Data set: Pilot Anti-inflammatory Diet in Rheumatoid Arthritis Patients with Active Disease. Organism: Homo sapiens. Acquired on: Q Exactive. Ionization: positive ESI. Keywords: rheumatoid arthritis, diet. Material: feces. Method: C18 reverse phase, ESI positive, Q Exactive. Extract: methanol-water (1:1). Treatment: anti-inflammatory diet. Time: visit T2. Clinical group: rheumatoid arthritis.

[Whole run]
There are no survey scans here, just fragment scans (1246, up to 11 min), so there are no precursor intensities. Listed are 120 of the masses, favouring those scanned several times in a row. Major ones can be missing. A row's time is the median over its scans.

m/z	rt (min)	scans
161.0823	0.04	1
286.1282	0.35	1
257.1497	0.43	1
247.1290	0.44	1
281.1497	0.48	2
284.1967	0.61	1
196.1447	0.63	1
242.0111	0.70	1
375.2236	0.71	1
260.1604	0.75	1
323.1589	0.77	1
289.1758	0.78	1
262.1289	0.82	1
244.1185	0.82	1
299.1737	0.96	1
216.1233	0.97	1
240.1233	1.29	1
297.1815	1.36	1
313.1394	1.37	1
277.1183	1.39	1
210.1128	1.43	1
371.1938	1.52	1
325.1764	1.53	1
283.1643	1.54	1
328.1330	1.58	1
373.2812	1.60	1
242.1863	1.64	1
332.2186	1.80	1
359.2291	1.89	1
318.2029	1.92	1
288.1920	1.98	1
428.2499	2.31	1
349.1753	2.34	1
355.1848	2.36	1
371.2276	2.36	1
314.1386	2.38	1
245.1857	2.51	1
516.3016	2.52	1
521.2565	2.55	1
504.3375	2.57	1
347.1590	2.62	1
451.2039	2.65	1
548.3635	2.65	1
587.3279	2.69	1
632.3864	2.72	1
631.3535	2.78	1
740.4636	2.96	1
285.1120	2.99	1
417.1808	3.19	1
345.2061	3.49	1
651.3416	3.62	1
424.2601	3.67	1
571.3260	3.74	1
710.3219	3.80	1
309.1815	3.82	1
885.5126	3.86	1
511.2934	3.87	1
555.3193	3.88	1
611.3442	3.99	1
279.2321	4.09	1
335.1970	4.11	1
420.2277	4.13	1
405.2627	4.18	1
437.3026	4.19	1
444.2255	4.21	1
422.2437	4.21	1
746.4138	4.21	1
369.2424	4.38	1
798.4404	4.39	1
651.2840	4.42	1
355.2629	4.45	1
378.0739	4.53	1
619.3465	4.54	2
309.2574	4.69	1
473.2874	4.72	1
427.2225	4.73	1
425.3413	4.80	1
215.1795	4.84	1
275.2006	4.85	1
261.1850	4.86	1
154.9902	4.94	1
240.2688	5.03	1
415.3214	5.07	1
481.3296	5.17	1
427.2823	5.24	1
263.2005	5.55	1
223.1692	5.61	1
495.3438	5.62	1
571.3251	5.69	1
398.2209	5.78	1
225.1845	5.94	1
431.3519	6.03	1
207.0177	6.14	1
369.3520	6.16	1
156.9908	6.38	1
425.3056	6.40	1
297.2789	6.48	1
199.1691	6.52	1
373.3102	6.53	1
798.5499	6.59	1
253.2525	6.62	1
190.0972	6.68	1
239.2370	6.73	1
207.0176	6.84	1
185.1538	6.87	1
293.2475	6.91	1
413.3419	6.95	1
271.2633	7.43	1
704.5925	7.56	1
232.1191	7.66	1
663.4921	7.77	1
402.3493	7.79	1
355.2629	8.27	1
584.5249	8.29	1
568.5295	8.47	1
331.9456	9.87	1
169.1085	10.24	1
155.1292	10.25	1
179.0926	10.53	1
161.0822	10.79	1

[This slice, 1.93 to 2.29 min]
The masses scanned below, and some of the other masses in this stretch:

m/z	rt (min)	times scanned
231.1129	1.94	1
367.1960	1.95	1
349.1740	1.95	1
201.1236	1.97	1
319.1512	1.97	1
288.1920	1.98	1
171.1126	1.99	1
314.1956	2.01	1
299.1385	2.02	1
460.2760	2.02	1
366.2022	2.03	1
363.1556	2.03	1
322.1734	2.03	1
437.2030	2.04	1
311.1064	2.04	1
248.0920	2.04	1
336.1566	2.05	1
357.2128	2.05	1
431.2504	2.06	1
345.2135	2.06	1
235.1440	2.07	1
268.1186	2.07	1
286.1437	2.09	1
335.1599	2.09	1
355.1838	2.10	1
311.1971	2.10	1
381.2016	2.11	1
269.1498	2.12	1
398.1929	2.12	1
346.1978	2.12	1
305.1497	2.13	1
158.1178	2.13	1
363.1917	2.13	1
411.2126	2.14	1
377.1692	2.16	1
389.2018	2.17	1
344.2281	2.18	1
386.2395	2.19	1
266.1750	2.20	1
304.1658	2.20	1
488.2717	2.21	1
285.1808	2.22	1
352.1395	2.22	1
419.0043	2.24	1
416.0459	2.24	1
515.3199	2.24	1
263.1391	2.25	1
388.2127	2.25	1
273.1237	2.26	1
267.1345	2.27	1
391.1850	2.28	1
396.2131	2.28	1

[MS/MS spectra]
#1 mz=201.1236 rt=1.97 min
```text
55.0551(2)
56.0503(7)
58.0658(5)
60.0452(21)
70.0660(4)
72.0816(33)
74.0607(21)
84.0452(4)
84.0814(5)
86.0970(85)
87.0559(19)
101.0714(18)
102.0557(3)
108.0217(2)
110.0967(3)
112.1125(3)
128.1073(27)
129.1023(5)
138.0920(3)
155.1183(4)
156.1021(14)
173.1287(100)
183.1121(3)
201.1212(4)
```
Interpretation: The ion is C9H17N2O3+. Estimated probability 1.00.
Annotated peaks:
m/z 173.1287 C8H17N2O2+ (loss of CO)
m/z 156.1021 C8H14NO2+ (loss of CH3NO)
m/z 129.1023 C6H13N2O+ (loss of C3H4O2)
m/z 128.1073 C7H14NO+ (loss of C2H3NO2)
m/z 101.0714 C4H9N2O+
m/z 87.0559 C3H7N2O+
m/z 86.0970 C5H12N+
m/z 84.0814 C5H10N+
m/z 84.0452 C4H6NO+
m/z 74.0607 C3H8NO+
m/z 72.0816 C4H10N+
m/z 60.0452 C2H6NO+
m/z 58.0658 C3H8N+
m/z 56.0503 C3H6N+

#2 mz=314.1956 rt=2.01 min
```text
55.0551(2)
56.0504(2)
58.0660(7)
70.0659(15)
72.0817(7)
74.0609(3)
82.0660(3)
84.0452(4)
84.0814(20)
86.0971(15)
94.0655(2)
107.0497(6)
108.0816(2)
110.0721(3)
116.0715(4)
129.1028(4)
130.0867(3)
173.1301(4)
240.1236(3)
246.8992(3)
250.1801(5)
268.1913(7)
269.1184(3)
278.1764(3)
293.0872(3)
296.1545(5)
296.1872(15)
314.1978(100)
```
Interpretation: The ion is C16H28NO5+. Estimated probability 1.00.
Annotated peaks:
m/z 314.1978 precursor
m/z 296.1872 C16H26NO4+ (loss of H2O)
m/z 278.1764 C16H24NO3+ (loss of 2 H2O)
m/z 268.1913 C15H26NO3+ (loss of CH2O2)
m/z 250.1801 C15H24NO2+ (loss of CH2O2 + H2O)
m/z 240.1236 C12H18NO4+ (loss of C4H10O)
m/z 130.0867 C6H12NO2+
m/z 116.0715 C5H10NO2+
m/z 108.0816 C7H10N+
m/z 107.0497 C7H7O+
m/z 94.0655 C6H8N+
m/z 86.0971 C5H12N+
m/z 84.0814 C5H10N+
m/z 84.0452 C4H6NO+
m/z 82.0660 C5H8N+
m/z 74.0609 C3H8NO+
m/z 72.0817 C4H10N+
m/z 70.0659 C4H8N+
m/z 58.0660 C3H8N+
m/z 56.0504 C3H6N+
m/z 55.0551 C4H7+

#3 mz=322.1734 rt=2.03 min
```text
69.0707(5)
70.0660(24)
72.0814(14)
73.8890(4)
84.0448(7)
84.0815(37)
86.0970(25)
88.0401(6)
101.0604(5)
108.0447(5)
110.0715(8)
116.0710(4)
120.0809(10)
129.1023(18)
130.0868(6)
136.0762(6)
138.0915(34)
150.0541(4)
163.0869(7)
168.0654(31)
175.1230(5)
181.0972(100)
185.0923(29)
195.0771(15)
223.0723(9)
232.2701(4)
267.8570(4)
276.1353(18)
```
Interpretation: Ion formula probably C14H25N3NaO4+. This ion alone may not settle the call. Estimated probability 0.61.
Annotated peaks:
m/z 195.0771 C9H11N2O3+
m/z 185.0923 C8H13N2O3+
m/z 181.0972 C9H13N2O2+
m/z 175.1230 C11H15N2+
m/z 168.0654 C8H10NO3+
m/z 163.0869 C9H11N2O+
m/z 138.0915 C8H12NO+
m/z 136.0762 C8H10NO+
m/z 130.0868 C6H12NO2+
m/z 129.1023 C6H13N2O+
m/z 120.0809 C8H10N+
m/z 116.0710 C5H10NO2+
m/z 110.0715 C5H8N3+
m/z 108.0447 C6H6NO+
m/z 101.0604 C5H9O2+
m/z 88.0401 C3H6NO2+
m/z 86.0970 C5H12N+
m/z 84.0815 C5H10N+
m/z 84.0448 C4H6NO+
m/z 72.0814 C4H10N+
m/z 70.0660 C4H8N+
m/z 69.0707 C5H9+

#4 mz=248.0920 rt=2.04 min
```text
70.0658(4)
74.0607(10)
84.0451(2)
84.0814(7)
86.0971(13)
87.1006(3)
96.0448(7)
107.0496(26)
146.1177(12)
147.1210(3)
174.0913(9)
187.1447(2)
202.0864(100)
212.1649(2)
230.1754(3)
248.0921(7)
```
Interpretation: Ion formula probably C13H14NO4+. Estimated probability 0.78.
Annotated peaks:
m/z 248.0921 precursor
m/z 202.0864 C12H12NO2+ (loss of CH2O2)
m/z 174.0913 C11H12NO+ (loss of C2H2O3)
m/z 107.0496 C7H7O+
m/z 96.0448 C5H6NO+
m/z 84.0814 C5H10N+
m/z 74.0607 C3H8NO+
m/z 70.0658 C4H8N+

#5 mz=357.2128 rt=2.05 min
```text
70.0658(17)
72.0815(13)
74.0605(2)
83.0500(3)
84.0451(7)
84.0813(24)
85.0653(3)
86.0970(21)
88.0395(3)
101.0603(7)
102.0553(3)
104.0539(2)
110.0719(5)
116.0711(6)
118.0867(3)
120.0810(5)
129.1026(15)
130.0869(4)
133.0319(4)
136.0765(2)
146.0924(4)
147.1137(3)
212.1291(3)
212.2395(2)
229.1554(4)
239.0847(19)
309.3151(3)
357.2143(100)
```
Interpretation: Fragments with one fitting formula: 147.1137 C6H15N2O2+, 146.0924 C5H12N3O2+, 136.0765 C8H10NO+, 130.0869 C6H12NO2+, 129.1026 C6H13N2O+, 120.0810 C8H10N+, 118.0867 C5H12NO2+, 116.0711 C5H10NO2+, 110.0719 C5H8N3+, 102.0553 C4H8NO2+, 101.0603 C5H9O2+, 88.0395 C3H6NO2+, 86.0970 C5H12N+, 85.0653 C5H9O+, 84.0813 C5H10N+, 84.0451 C4H6NO+, 74.0605 C3H8NO+, 72.0815 C4H10N+, 70.0658 C4H8N+. Possible markers: 120.0810 (phenylalanine immonium), 110.0719 (histidine immonium), 86.0970 (leucine or isoleucine immonium).

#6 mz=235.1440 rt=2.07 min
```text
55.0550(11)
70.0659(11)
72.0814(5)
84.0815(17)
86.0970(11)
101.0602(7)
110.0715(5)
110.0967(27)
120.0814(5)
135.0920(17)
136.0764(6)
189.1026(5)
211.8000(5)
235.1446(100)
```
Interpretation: Ion formula probably C13H19N2O2+. Estimated probability 0.86.
Annotated peaks:
m/z 235.1446 precursor
m/z 189.1026 C11H13N2O+ (loss of C2H6O)
m/z 136.0764 C8H10NO+ (loss of C5H9NO)
m/z 135.0920 C8H11N2+
m/z 120.0814 C8H10N+
m/z 110.0967 C7H12N+
m/z 101.0602 C5H9O2+
m/z 86.0970 C5H12N+
m/z 84.0815 C5H10N+
m/z 72.0814 C4H10N+
m/z 70.0659 C4H8N+
m/z 55.0550 C4H7+

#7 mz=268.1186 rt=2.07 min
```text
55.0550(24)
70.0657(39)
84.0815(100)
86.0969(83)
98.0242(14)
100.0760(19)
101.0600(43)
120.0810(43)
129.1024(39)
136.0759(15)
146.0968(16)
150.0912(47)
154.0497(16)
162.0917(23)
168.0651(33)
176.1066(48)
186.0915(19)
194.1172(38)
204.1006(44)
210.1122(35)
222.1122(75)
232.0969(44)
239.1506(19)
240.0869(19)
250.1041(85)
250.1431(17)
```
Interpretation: Losses from the precursor: C2H4 to 240.0869, 2 H2O to 232.0969, C5H8O4 to 136.0759. Fragments with one fitting formula: 146.0968 C10H12N+, 136.0759 C8H10NO+, 129.1024 C6H13N2O+, 120.0810 C8H10N+, 101.0600 C5H9O2+, 100.0760 C5H10NO+, 98.0242 C4H4NO2+, 86.0969 C5H12N+, 84.0815 C5H10N+, 70.0657 C4H8N+, 55.0550 C4H7+. Possible markers: 136.0759 (tyrosine immonium), 120.0810 (phenylalanine immonium), 86.0969 (leucine or isoleucine immonium).

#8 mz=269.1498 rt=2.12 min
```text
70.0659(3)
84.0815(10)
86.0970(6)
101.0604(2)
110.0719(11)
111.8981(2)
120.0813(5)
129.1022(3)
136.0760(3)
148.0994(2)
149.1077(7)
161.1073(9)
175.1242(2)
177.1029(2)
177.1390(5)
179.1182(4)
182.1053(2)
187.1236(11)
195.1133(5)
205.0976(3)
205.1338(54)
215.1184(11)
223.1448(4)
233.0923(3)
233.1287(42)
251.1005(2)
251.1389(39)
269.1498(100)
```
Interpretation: Ion C13H21N2O4+, likely [M+H]+ of C13H20N2O4; structure open. Estimated probability 0.75.
Annotated peaks:
m/z 269.1498 precursor
m/z 251.1389 C13H19N2O3+ (loss of H2O)
m/z 233.1287 C13H17N2O2+ (loss of 2 H2O)
m/z 223.1448 C12H19N2O2+ (loss of CH2O2)
m/z 215.1184 C13H15N2O+ (loss of 3 H2O)
m/z 205.1338 C12H17N2O+ (loss of CH2O2 + H2O)
m/z 205.0976 C11H13N2O2+
m/z 195.1133 C10H15N2O2+ (loss of C3H6O2)
m/z 187.1236 C12H15N2+
m/z 179.1182 C10H15N2O+ (loss of C3H6O3)
m/z 177.1390 C11H17N2+ (loss of C2H4O4)
m/z 177.1029 C10H13N2O+ (loss of C3H8O3)
m/z 161.1073 C10H13N2+
m/z 149.1077 C9H13N2+
m/z 136.0760 C8H10NO+
m/z 129.1022 C6H13N2O+
m/z 120.0813 C8H10N+
m/z 86.0970 C5H12N+
m/z 84.0815 C5H10N+
m/z 70.0659 C4H8N+

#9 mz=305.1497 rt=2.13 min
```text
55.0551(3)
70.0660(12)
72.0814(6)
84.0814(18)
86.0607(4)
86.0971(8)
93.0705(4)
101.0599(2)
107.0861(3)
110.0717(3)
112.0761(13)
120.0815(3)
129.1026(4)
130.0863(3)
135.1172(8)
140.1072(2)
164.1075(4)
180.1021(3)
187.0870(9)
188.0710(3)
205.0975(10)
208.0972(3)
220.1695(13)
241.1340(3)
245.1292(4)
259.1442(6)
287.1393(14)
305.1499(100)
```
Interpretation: The ion is C16H21N2O4+. Estimated probability 0.98.
Annotated peaks:
m/z 305.1499 precursor
m/z 287.1393 C16H19N2O3+ (loss of H2O)
m/z 259.1442 C15H19N2O2+ (loss of CH2O2)
m/z 245.1292 C14H17N2O2+ (loss of C2H4O2)
m/z 241.1340 C15H17N2O+ (loss of CH2O2 + H2O)
m/z 208.0972 C11H14NO3+ (loss of C5H7NO)
m/z 205.0975 C11H13N2O2+
m/z 188.0710 C11H10NO2+
m/z 187.0870 C11H11N2O+
m/z 180.1021 C10H14NO2+
m/z 164.1075 C10H14NO+
m/z 140.1072 C8H14NO+
m/z 135.1172 C10H15+
m/z 130.0863 C6H12NO2+
m/z 129.1026 C6H13N2O+
m/z 120.0815 C8H10N+
m/z 112.0761 C6H10NO+
m/z 107.0861 C8H11+
m/z 101.0599 C5H9O2+
m/z 93.0705 C7H9+
m/z 86.0971 C5H12N+
m/z 86.0607 C4H8NO+
m/z 84.0814 C5H10N+
m/z 72.0814 C4H10N+
m/z 70.0660 C4H8N+
m/z 55.0551 C4H7+

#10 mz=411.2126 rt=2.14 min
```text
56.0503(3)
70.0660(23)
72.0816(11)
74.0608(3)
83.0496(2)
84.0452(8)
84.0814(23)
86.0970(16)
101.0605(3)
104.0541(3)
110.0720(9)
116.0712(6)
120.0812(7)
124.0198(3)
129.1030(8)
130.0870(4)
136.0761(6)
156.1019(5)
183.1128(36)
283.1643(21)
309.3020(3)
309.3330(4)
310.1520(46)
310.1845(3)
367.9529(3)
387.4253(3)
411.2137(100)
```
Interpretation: Fragments with one fitting formula: 156.1019 C8H14NO2+, 136.0761 C8H10NO+, 130.0870 C6H12NO2+, 129.1030 C6H13N2O+, 120.0812 C8H10N+, 116.0712 C5H10NO2+, 101.0605 C5H9O2+, 86.0970 C5H12N+, 84.0814 C5H10N+, 83.0496 C5H7O+, 74.0608 C3H8NO+, 72.0816 C4H10N+. Possible markers: 86.0970 (leucine or isoleucine immonium), 84.0814 (lysine or pipecolate immonium). Tentative formulas, best first: C20H31N2O7+ 0.49.

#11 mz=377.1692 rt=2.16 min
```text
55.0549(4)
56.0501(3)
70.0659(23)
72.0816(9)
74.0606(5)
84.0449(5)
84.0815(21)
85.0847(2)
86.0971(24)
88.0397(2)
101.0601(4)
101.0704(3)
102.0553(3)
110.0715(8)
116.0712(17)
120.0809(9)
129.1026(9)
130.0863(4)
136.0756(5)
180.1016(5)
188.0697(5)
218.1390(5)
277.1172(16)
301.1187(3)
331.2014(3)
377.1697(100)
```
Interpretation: Fragments with one fitting formula: 136.0756 C8H10NO+, 130.0863 C6H12NO2+, 129.1026 C6H13N2O+, 120.0809 C8H10N+, 116.0712 C5H10NO2+, 110.0715 C5H8N3+, 102.0553 C4H8NO2+, 101.0601 C5H9O2+, 88.0397 C3H6NO2+, 86.0971 C5H12N+, 84.0815 C5H10N+, 84.0449 C4H6NO+, 74.0606 C3H8NO+, 70.0659 C4H8N+, 56.0501 C3H6N+, 55.0549 C4H7+. Possible markers: 136.0756 (tyrosine immonium), 120.0809 (phenylalanine immonium), 110.0715 (histidine immonium).

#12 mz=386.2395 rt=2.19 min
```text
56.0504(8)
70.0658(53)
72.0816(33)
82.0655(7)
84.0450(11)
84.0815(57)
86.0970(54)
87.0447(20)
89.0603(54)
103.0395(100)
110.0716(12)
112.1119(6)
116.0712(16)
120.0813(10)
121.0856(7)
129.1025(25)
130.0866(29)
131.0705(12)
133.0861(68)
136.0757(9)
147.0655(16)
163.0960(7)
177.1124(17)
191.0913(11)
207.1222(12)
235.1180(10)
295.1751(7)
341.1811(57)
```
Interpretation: The ion is C16H36NO9+. Estimated probability 0.96.
Annotated peaks:
m/z 341.1811 C14H29O9+ (loss of C2H7N)
m/z 295.1751 C13H27O7+ (loss of C3H9NO2)
m/z 191.0913 C8H15O5+
m/z 177.1124 C8H17O4+
m/z 163.0960 C7H15O4+
m/z 147.0655 C6H11O4+
m/z 133.0861 C6H13O3+
m/z 131.0705 C6H11O3+
m/z 121.0856 C5H13O3+
m/z 103.0395 C4H7O3+
m/z 89.0603 C4H9O2+
m/z 87.0447 C4H7O2+

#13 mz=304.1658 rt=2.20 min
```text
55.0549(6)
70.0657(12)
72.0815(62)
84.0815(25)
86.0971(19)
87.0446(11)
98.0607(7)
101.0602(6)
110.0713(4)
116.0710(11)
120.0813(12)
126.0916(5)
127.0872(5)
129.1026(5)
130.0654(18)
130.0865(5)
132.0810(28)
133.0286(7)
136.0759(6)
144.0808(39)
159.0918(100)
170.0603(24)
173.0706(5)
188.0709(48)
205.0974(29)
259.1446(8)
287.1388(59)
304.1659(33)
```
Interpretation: Likely Val-trp, CC(C)C(N)C(=O)NC(Cc1c[nH]c2ccccc12)C(=O)O or a close isomer (C16H21N3O3, [M+H]+). Estimated probability 0.74. Likely class: Carboxylic acids and derivatives.
Annotated peaks:
m/z 304.1659 precursor
m/z 287.1388 C16H19N2O3+ (loss of NH3)
m/z 259.1446 C15H19N2O2+ (loss of CH3NO)
m/z 205.0974 C11H13N2O2+ (loss of C5H9NO)
m/z 188.0709 C11H10NO2+
m/z 173.0706 C10H9N2O+
m/z 170.0603 C11H8NO+
m/z 159.0918 C10H11N2+
m/z 144.0808 C10H10N+
m/z 136.0759 C8H10NO+
m/z 133.0286 C8H5O2+
m/z 132.0810 C9H10N+
m/z 130.0865 C6H12NO2+
m/z 130.0654 C9H8N+
m/z 129.1026 C6H13N2O+
m/z 127.0872 C6H11N2O+
m/z 126.0916 C7H12NO+
m/z 120.0813 C8H10N+
m/z 116.0710 C5H10NO2+
m/z 110.0713 C5H8N3+
m/z 101.0602 C5H9O2+
m/z 98.0607 C5H8NO+
m/z 87.0446 C4H7O2+
m/z 86.0971 C5H12N+
m/z 84.0815 C5H10N+
m/z 72.0815 C4H10N+
m/z 70.0657 C4H8N+
m/z 55.0549 C4H7+

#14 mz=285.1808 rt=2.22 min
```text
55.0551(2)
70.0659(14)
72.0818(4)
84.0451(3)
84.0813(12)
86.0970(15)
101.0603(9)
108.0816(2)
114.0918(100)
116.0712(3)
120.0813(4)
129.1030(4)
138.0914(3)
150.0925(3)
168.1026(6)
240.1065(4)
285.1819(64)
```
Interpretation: Ion C14H25N2O4+, likely [M+H]+ of C14H24N2O4; structure open. Estimated probability 0.80.
Annotated peaks:
m/z 285.1819 precursor
m/z 168.1026 C9H14NO2+
m/z 129.1030 C6H13N2O+
m/z 120.0813 C8H10N+
m/z 114.0918 C6H12NO+
m/z 101.0603 C5H9O2+
m/z 86.0970 C5H12N+
m/z 84.0813 C5H10N+
m/z 72.0818 C4H10N+
m/z 70.0659 C4H8N+

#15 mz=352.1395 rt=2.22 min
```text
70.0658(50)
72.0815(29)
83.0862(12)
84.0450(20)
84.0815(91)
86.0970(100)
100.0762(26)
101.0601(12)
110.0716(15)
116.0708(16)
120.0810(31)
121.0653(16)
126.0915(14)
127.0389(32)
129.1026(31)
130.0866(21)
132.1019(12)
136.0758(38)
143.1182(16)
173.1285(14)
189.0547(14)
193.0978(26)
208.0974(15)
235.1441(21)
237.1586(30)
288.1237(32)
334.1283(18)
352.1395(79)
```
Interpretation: Ion C17H22NO7+, likely [M+H]+ of C17H21NO7; structure open. Estimated probability 0.89.
Annotated peaks:
m/z 352.1395 precursor
m/z 334.1283 C17H20NO6+ (loss of H2O)
m/z 288.1237 C16H18NO4+ (loss of CH2O2 + H2O)
m/z 208.0974 C11H14NO3+
m/z 189.0547 C11H9O3+
m/z 136.0758 C8H10NO+
m/z 132.1019 C6H14NO2+
m/z 130.0866 C6H12NO2+
m/z 127.0389 C6H7O3+
m/z 126.0915 C7H12NO+
m/z 121.0653 C8H9O+
m/z 120.0810 C8H10N+
m/z 116.0708 C5H10NO2+
m/z 101.0601 C5H9O2+
m/z 100.0762 C5H10NO+
m/z 86.0970 C5H12N+
m/z 84.0815 C5H10N+
m/z 84.0450 C4H6NO+
m/z 83.0862 C6H11+
m/z 72.0815 C4H10N+
m/z 70.0658 C4H8N+

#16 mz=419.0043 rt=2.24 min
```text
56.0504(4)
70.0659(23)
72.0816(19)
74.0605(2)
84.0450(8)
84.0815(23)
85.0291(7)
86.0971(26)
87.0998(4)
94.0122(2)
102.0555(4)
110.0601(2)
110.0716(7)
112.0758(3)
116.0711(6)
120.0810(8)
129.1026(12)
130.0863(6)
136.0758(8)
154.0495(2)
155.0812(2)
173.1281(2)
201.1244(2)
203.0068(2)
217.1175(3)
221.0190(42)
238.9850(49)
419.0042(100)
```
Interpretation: Fragments with one fitting formula: 136.0758 C8H10NO+, 130.0863 C6H12NO2+, 129.1026 C6H13N2O+, 120.0810 C8H10N+, 116.0711 C5H10NO2+, 112.0758 C6H10NO+, 110.0716 C5H8N3+, 102.0555 C4H8NO2+, 86.0971 C5H12N+, 85.0291 C4H5O2+, 84.0815 C5H10N+, 84.0450 C4H6NO+, 72.0816 C4H10N+, 70.0659 C4H8N+. Possible markers: 136.0758 (tyrosine immonium), 120.0810 (phenylalanine immonium), 86.0971 (leucine or isoleucine immonium).

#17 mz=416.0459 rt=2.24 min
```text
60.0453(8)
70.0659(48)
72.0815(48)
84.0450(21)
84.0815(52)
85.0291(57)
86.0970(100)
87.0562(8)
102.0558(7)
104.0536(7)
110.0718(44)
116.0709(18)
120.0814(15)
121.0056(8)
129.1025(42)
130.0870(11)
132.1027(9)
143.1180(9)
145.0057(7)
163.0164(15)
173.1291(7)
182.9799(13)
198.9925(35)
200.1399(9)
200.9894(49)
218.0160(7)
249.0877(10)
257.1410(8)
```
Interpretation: Fragments with one fitting formula: 173.1291 C8H17N2O2+, 143.1180 C7H15N2O+, 132.1027 C6H14NO2+, 130.0870 C6H12NO2+, 129.1025 C6H13N2O+, 120.0814 C8H10N+, 116.0709 C5H10NO2+, 110.0718 C5H8N3+, 102.0558 C4H8NO2+, 86.0970 C5H12N+, 85.0291 C4H5O2+, 84.0815 C5H10N+, 84.0450 C4H6NO+, 72.0815 C4H10N+. Possible markers: 110.0718 (histidine immonium), 86.0970 (leucine or isoleucine immonium), 84.0815 (lysine or pipecolate immonium).

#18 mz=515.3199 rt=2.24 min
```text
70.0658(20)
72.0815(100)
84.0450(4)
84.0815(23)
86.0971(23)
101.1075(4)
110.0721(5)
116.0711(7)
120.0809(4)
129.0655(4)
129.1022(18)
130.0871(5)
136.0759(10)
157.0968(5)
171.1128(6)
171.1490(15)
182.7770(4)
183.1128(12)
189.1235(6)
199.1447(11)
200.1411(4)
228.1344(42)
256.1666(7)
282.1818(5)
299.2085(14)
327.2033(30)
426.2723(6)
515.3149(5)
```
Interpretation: Ion C23H43N6O7+, likely [M+H]+ of C23H42N6O7; structure open. Estimated probability 0.80.
Ranked candidates for C23H42N6O7 [M+H]+:
CC(NC(=O)C(NC(=O)C(C)NC(=O)CNC(=O)C(NC(=O)C(N)C(C)C)C(C)C)C(C)C)C(=O)O (in silico) (0.13)
none of these (0.87)
Annotated peaks:
m/z 515.3149 precursor
m/z 426.2723 C20H36N5O5+ (loss of C3H7NO2)
m/z 327.2033 C15H27N4O4+
m/z 299.2085 C14H27N4O3+
m/z 282.1818 C14H24N3O3+
m/z 256.1666 C12H22N3O3+
m/z 228.1344 C10H18N3O3+
m/z 199.1447 C10H19N2O2+
m/z 189.1235 C8H17N2O3+
m/z 183.1128 C9H15N2O2+
m/z 171.1490 C9H19N2O+
m/z 171.1128 C8H15N2O2+
m/z 157.0968 C7H13N2O2+
m/z 136.0759 C8H10NO+
m/z 130.0871 C6H12NO2+
m/z 129.1022 C6H13N2O+
m/z 120.0809 C8H10N+
m/z 116.0711 C5H10NO2+
m/z 110.0721 C5H8N3+
m/z 86.0971 C5H12N+
m/z 84.0815 C5H10N+
m/z 72.0815 C4H10N+
m/z 70.0658 C4H8N+

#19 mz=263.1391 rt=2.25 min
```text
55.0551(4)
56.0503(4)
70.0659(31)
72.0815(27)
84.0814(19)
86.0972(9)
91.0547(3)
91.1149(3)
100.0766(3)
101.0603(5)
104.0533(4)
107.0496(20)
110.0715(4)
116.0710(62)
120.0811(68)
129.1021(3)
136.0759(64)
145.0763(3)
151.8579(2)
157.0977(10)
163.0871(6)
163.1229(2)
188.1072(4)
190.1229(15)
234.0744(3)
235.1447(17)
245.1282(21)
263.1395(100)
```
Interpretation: The ion is C14H19N2O3+. Estimated probability 0.99. Likely class: Carboxylic acids and derivatives.
Annotated peaks:
m/z 263.1395 precursor
m/z 245.1282 C14H17N2O2+ (loss of H2O)
m/z 235.1447 C13H19N2O2+ (loss of CO)
m/z 190.1229 C12H16NO+ (loss of C2H3NO2)
m/z 188.1072 C12H14NO+ (loss of C2H5NO2)
m/z 163.0871 C9H11N2O+
m/z 157.0977 C7H13N2O2+
m/z 145.0763 C9H9N2+
m/z 136.0759 C8H10NO+
m/z 129.1021 C6H13N2O+
m/z 120.0811 C8H10N+
m/z 116.0710 C5H10NO2+
m/z 107.0496 C7H7O+
m/z 101.0603 C5H9O2+
m/z 100.0766 C5H10NO+
m/z 91.0547 C7H7+
m/z 86.0972 C5H12N+
m/z 84.0814 C5H10N+
m/z 72.0815 C4H10N+
m/z 70.0659 C4H8N+
m/z 56.0503 C3H6N+
m/z 55.0551 C4H7+

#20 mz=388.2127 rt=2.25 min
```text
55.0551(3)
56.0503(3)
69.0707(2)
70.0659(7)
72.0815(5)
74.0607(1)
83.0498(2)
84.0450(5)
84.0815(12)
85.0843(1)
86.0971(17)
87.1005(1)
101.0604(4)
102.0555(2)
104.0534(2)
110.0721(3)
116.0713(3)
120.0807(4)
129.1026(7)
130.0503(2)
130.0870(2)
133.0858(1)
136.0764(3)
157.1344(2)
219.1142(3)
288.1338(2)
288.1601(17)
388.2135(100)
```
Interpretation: Fragments with one fitting formula: 157.1344 C8H17N2O+, 136.0764 C8H10NO+, 130.0870 C6H12NO2+, 130.0503 C5H8NO3+, 129.1026 C6H13N2O+, 120.0807 C8H10N+, 116.0713 C5H10NO2+, 102.0555 C4H8NO2+, 101.0604 C5H9O2+, 86.0971 C5H12N+, 84.0815 C5H10N+, 84.0450 C4H6NO+, 83.0498 C5H7O+, 74.0607 C3H8NO+, 72.0815 C4H10N+, 70.0659 C4H8N+. Possible markers: 136.0764 (tyrosine immonium), 120.0807 (phenylalanine immonium), 86.0971 (leucine or isoleucine immonium).

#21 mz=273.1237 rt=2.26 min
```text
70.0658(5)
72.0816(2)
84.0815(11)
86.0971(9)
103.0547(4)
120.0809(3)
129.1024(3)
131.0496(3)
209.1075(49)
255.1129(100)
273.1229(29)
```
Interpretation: Ion C15H17N2O3+, likely [M+H]+ of C15H16N2O3; structure open. Estimated probability 0.76.
Annotated peaks:
m/z 273.1229 precursor
m/z 255.1129 C15H15N2O2+ (loss of H2O)
m/z 209.1075 C14H13N2+ (loss of CH2O2 + H2O)
m/z 86.0971 C5H12N+
m/z 84.0815 C5H10N+
m/z 70.0658 C4H8N+

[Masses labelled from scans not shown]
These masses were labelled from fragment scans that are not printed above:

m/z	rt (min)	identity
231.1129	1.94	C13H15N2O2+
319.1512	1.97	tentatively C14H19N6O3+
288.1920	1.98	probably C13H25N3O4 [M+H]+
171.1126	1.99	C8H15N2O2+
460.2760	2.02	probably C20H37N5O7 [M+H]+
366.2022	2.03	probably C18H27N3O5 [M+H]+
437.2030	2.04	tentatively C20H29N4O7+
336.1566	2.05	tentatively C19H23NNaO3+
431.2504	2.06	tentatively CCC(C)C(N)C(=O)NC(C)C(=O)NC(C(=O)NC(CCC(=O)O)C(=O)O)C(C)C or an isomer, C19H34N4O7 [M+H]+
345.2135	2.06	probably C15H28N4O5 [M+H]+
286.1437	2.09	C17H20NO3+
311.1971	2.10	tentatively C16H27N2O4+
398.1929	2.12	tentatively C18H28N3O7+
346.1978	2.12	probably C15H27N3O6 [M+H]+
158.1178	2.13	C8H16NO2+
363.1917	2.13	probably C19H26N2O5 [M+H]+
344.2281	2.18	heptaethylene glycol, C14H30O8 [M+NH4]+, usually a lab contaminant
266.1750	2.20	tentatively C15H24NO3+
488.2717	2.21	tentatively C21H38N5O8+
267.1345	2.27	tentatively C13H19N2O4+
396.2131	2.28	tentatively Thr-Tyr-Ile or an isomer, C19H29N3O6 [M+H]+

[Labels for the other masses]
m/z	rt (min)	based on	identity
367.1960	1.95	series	probably a PEG-type polymer or detergent, one of a series with steps of C2H4O
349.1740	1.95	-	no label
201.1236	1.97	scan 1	C9H17N2O3+
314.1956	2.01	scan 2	C16H28NO5+
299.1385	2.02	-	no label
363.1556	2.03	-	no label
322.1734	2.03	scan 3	tentatively C14H25N3NaO4+
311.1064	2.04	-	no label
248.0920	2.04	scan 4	tentatively C13H14NO4+
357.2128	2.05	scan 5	no label
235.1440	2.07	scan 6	tentatively C13H19N2O2+
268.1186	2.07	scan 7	no label
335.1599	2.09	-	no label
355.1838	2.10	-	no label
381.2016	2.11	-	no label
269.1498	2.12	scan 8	probably C13H20N2O4 [M+H]+
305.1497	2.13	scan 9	C16H21N2O4+
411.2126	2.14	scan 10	no label
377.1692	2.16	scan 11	no label
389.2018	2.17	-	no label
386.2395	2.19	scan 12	C16H36NO9+
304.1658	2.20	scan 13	likely Val-trp or an isomer, C16H21N3O3 [M+H]+
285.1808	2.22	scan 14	probably C14H24N2O4 [M+H]+
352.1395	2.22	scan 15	probably C17H21NO7 [M+H]+
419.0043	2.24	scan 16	no label
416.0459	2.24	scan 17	no label
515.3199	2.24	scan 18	probably C23H42N6O7 [M+H]+
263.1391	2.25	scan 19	C14H19N2O3+
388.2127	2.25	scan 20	no label
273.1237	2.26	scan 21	probably C15H16N2O3 [M+H]+
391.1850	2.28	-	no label